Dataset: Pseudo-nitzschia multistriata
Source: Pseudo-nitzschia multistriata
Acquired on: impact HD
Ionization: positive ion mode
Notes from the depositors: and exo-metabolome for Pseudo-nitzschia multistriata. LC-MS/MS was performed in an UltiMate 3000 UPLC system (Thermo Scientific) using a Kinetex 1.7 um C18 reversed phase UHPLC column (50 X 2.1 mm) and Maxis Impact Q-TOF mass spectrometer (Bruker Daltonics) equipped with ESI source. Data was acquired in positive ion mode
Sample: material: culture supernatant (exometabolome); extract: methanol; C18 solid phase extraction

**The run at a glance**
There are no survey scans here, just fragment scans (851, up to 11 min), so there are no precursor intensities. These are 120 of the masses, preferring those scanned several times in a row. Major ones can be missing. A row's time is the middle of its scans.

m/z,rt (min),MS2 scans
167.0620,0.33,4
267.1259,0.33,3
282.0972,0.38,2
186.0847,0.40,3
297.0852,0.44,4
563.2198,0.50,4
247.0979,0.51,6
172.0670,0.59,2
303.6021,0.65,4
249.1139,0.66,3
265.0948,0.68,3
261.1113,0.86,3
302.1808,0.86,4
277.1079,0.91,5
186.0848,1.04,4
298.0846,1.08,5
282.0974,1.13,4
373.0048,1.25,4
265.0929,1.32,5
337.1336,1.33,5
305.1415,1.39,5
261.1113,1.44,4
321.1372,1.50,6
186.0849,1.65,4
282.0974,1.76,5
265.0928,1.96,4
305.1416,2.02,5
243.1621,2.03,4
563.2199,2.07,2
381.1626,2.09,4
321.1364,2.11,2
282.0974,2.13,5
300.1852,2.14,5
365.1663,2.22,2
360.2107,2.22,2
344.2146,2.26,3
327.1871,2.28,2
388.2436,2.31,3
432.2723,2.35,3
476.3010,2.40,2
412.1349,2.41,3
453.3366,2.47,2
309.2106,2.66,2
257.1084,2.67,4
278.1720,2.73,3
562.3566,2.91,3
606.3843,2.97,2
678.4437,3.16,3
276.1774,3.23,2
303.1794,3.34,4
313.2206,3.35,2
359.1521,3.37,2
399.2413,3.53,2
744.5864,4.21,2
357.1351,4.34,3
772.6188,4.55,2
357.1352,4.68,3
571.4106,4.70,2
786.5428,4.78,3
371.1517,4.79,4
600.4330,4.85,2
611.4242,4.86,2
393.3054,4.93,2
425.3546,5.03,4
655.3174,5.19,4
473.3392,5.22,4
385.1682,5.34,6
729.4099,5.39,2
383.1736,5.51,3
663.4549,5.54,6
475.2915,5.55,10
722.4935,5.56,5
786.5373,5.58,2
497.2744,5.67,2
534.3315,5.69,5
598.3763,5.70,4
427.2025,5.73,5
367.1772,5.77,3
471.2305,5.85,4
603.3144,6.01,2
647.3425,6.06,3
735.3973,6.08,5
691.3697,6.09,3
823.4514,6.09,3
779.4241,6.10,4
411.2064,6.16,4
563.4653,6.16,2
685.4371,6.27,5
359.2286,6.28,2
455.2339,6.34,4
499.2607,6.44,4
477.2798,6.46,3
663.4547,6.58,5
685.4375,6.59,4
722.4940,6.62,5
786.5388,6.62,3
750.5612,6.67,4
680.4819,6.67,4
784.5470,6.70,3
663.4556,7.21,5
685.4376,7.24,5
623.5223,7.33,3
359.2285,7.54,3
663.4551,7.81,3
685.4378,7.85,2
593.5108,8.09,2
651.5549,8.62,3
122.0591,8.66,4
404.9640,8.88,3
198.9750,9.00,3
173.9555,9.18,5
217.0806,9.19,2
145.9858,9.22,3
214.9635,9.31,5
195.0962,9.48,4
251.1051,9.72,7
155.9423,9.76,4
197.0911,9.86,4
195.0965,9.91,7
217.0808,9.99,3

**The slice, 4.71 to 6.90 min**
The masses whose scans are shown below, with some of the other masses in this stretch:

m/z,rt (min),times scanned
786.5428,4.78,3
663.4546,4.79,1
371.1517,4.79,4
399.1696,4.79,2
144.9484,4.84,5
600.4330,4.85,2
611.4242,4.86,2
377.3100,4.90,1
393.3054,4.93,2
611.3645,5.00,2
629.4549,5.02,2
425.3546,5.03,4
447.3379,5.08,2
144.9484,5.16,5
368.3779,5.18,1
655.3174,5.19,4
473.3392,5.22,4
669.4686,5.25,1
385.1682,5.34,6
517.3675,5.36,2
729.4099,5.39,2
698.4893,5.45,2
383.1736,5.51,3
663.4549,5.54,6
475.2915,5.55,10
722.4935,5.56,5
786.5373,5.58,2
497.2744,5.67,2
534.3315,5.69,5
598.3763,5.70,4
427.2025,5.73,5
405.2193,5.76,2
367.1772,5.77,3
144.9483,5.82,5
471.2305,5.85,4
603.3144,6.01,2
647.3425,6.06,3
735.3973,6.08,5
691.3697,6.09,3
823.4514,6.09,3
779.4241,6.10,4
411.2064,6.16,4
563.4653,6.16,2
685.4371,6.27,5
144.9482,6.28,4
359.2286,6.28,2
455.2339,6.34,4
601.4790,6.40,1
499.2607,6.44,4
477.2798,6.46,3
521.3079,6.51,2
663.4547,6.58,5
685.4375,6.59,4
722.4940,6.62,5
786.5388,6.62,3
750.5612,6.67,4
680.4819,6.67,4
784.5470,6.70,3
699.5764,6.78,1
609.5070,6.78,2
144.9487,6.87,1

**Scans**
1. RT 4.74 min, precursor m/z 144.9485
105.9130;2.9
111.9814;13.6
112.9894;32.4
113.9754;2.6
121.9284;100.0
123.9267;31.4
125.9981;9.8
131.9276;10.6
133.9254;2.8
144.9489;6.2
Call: Likely inorganic or metal-containing ion.

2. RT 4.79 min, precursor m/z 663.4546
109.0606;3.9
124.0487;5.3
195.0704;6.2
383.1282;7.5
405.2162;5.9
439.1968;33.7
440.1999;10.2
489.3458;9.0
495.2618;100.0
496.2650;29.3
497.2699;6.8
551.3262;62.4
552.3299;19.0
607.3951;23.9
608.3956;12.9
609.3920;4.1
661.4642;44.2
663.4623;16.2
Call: The ion is C42H64O4P+. A better scan would help confirm this.

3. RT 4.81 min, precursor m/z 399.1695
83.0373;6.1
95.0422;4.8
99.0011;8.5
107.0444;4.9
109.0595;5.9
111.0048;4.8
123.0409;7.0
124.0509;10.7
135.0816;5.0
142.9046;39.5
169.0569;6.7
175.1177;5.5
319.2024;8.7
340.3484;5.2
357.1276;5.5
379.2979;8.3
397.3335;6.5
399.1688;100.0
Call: Precursor loses HPO3 to 319.2024. Fragments with one fitting formula: 124.0509 C5H6N3O+.

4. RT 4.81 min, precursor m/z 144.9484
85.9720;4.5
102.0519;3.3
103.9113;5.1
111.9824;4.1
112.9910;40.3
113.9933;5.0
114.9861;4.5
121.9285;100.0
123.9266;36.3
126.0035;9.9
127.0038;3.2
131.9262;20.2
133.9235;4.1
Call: Likely inorganic or metal-containing ion.

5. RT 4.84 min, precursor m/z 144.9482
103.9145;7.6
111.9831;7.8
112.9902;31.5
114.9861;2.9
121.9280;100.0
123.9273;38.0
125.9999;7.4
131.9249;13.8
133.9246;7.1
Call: Likely inorganic or metal-containing ion.

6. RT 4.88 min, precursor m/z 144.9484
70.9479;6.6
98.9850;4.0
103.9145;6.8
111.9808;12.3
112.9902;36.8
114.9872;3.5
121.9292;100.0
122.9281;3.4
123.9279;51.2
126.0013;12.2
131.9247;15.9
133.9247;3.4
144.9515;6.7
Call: Likely inorganic or metal-containing ion.

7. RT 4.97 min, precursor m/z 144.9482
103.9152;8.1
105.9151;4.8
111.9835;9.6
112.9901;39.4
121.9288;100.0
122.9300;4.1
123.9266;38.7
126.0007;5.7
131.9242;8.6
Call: Likely inorganic or metal-containing ion.

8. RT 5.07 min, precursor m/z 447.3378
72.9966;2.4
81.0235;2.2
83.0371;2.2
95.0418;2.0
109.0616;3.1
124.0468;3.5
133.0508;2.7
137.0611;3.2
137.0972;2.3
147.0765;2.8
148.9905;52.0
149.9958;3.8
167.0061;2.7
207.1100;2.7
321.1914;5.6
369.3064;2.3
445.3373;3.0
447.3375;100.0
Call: Fragments with one fitting formula: 147.0765 C5H11N2O3+, 133.0508 C6H5N4+.

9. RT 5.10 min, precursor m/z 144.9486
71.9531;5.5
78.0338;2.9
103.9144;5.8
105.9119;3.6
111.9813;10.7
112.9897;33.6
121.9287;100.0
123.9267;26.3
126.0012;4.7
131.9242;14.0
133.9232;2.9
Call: Likely inorganic or metal-containing ion.

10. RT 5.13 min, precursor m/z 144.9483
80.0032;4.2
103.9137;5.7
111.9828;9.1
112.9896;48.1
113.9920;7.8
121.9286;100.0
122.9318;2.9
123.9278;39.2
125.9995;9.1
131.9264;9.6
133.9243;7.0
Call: Likely inorganic or metal-containing ion.

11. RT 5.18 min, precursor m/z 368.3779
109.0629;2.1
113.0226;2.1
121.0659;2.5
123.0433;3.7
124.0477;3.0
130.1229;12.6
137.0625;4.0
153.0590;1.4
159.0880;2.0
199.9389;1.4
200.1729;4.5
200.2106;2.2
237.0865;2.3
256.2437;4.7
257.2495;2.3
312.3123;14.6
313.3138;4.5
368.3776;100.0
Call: Fragments with one fitting formula: 130.1229 C7H16NO+.

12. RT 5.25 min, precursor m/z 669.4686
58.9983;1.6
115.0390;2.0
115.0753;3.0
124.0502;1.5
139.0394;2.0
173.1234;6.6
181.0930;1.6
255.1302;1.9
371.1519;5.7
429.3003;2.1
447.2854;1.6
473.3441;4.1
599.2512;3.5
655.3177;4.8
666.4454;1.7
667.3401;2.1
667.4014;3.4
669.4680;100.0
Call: Fragments with one fitting formula: 139.0394 C7H7O3+, 124.0502 C5H6N3O+, 115.0753 C6H11O2+, 115.0390 C5H7O3+.

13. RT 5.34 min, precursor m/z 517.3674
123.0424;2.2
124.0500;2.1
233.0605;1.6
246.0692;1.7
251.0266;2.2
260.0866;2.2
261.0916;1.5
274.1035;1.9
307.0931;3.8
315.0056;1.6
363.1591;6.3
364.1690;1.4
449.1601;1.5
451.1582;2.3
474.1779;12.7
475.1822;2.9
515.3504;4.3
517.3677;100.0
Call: Fragments with one fitting formula: 124.0500 C5H6N3O+.

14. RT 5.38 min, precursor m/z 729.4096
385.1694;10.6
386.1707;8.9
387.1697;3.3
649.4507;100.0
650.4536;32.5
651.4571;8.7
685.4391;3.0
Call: [M+Na]+ of C32H66O14S; a weak lead is CCCCCCCCCCCCOCCOCCOCCOCCOCCOCCOCCOCCOCCOCCOS(=O)(=O)O or something close to it. A better scan would help confirm this.
Assigned peaks: m/z 649.4507 C32H66NaO11+ loss of SO3; m/z 385.1694 C15H29O11+

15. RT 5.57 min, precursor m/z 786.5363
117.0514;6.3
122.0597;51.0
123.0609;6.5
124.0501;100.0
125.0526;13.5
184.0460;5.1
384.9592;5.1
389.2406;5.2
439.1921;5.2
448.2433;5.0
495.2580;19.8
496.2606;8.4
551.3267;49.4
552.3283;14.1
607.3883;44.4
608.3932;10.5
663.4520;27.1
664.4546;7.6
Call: Fragments with one fitting formula: 124.0501 C5H6N3O+, 122.0597 C7H8NO+.

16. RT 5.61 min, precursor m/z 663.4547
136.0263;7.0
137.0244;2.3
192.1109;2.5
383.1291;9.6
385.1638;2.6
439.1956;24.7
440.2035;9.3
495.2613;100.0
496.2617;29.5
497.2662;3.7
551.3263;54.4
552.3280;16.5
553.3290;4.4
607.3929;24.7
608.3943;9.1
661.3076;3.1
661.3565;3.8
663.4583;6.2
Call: The ion is C42H64O4P+. A better scan would help confirm this.

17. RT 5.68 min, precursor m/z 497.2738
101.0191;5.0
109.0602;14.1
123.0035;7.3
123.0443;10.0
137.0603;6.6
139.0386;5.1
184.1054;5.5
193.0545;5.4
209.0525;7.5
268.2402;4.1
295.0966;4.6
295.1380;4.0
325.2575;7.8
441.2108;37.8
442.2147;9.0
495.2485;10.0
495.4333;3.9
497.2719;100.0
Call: Precursor loses C4H8 to 441.2108. Fragments with one fitting formula: 139.0386 C7H7O3+, 123.0443 C7H7O2+.

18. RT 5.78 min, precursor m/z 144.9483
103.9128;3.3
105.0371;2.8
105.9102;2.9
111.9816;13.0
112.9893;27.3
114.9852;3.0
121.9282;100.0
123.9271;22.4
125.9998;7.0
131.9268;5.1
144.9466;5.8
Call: Likely inorganic or metal-containing ion.

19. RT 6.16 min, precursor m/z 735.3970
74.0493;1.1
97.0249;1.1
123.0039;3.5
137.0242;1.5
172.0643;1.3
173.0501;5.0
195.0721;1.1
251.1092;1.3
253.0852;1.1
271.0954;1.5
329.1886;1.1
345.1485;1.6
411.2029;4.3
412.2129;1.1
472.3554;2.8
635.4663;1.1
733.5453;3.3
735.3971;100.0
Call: No annotation.

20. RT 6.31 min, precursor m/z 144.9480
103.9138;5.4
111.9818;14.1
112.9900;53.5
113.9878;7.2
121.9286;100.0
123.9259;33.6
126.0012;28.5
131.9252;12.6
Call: Likely inorganic or metal-containing ion.

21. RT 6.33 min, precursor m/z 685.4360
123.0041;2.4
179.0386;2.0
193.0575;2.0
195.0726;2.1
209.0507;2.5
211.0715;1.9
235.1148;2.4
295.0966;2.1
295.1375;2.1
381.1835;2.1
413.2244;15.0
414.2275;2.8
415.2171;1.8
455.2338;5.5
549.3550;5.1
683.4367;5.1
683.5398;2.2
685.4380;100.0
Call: Best ion formula, uncertain: C42H63NaO4P+. Another ion of the same compound would help confirm this.

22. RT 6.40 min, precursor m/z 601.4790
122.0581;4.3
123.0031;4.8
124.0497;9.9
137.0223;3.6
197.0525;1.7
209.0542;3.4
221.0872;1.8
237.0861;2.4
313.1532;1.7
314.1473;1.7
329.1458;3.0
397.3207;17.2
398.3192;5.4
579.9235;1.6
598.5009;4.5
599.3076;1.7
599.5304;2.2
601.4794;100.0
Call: No annotation.

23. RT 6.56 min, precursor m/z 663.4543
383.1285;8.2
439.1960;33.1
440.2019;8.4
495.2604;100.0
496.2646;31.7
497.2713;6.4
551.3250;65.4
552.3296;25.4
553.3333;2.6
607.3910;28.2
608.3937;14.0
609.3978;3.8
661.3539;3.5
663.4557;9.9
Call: The ion is C42H64O4P+. A better scan would help confirm this. Some main peaks are unassigned, so the spectrum may be mixed.

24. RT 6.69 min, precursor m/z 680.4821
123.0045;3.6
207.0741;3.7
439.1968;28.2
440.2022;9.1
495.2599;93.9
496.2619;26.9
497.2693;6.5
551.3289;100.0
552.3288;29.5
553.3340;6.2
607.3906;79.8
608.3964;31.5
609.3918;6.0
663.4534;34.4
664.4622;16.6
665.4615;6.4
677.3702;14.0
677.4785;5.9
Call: Likely Tris(2,4-di-tert-butylphenyl)phosphate, CC(C)(C)c1ccc(OP(=O)(Oc2ccc(C(C)(C)C)cc2C(C)(C)C)Oc2ccc(C(C)(C)C)cc2C(C)(C)C)c(C(C)(C)C)c1 (C42H63O4P, [M+NH4]+). Likely class: Organic phosphoric acids and derivatives.
Assigned peaks: m/z 664.4622 C42H65O4P+•; m/z 663.4534 C42H64O4P+ loss of NH3; m/z 607.3906 C38H56O4P+ loss of C4H11N; m/z 551.3289 C34H48O4P+
Ranked candidates for C42H63O4P [M+NH4]+: Tris(2,4-di-tert-butylphenyl)phosphate, CC(C)(C)c1ccc(OP(=O)(Oc2ccc(C(C)(C)C)cc2C(C)(C)C)Oc2ccc(C(C)(C)C)cc2C(C)(C)C)c(C(C)(C)C)c1 (79%); not listed (21%)

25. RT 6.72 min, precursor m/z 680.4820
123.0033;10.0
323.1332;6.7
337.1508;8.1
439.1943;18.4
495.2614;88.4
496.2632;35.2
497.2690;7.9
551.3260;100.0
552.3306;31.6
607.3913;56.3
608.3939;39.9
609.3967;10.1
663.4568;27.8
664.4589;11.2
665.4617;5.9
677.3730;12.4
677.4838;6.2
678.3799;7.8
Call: Best ion formula, uncertain: C42H67NO4P+.

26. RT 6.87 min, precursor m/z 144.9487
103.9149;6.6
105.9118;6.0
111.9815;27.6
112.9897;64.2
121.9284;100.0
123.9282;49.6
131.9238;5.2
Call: Likely inorganic or metal-containing ion.

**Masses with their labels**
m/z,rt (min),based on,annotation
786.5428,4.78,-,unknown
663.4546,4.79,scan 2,probably C42H64O4P+
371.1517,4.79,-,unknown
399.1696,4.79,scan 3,unknown
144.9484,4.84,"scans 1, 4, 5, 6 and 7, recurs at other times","probably an inorganic or metal-containing ion (perhaps background, or a peak's tail)"
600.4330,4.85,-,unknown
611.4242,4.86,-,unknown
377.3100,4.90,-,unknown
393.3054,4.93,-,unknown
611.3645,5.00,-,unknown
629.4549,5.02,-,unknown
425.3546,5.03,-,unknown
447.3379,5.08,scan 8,unknown
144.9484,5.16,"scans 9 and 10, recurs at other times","probably an inorganic or metal-containing ion (perhaps background, or a peak's tail)"
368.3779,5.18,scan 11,unknown
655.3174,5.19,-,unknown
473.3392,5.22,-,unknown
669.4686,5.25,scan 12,unknown
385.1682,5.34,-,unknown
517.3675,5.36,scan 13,unknown
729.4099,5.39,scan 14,"tentatively CCCCCCCCCCCCOCCOCCOCCOCCOCCOCCOCCOCCOCCOCCOS(=O)(=O)O or an isomer, C32H66O14S [M+Na]+, usually a lab contaminant"
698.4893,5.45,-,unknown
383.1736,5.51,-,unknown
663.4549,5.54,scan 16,probably C42H64O4P+
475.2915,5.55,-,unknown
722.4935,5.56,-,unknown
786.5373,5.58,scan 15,unknown
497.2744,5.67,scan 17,unknown
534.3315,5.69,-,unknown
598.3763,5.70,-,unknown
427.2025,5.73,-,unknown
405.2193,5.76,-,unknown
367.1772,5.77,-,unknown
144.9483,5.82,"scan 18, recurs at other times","probably an inorganic or metal-containing ion (perhaps background, or a peak's tail)"
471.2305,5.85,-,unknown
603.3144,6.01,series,"probably an ethoxylated polymer, in a series with steps of C2H4O"
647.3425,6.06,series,"probably an ethoxylated polymer, in a series with steps of C2H4O"
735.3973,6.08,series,"probably an ethoxylated polymer, in a series with steps of C2H4O"
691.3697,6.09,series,"probably an ethoxylated polymer, in a series with steps of C2H4O"
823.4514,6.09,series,"probably an ethoxylated polymer, in a series with steps of C2H4O"
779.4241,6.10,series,"probably an ethoxylated polymer, in a series with steps of C2H4O"
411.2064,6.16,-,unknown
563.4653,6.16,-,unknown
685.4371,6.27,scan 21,tentatively C42H63NaO4P+
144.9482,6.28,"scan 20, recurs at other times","probably an inorganic or metal-containing ion (perhaps background, or a peak's tail)"
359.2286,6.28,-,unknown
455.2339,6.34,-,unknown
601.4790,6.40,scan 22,unknown
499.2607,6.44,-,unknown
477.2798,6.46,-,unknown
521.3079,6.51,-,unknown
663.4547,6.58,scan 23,probably C42H64O4P+ (the spectrum may be mixed)
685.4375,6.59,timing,"probably [M+Na]+ of the molecule that gives 680.4819 (likely Tris(2,4-di-tert-butylphenyl)phosphate), usually a lab contaminant"
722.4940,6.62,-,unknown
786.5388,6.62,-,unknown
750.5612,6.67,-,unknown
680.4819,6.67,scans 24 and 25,"likely Tris(2,4-di-tert-butylphenyl)phosphate, C42H63O4P [M+NH4]+, usually a lab contaminant"
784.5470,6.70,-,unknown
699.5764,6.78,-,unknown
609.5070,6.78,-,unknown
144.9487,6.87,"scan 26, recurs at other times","probably an inorganic or metal-containing ion (perhaps background, or a peak's tail)"

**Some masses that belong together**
- At 6.67 min, 2 masses probably come from one molecule, likely Tris(2,4-di-tert-butylphenyl)phosphate (C42H63O4P), usually a lab contaminant: 680.4819 [M+NH4]+ and 685.4375 [M+Na]+.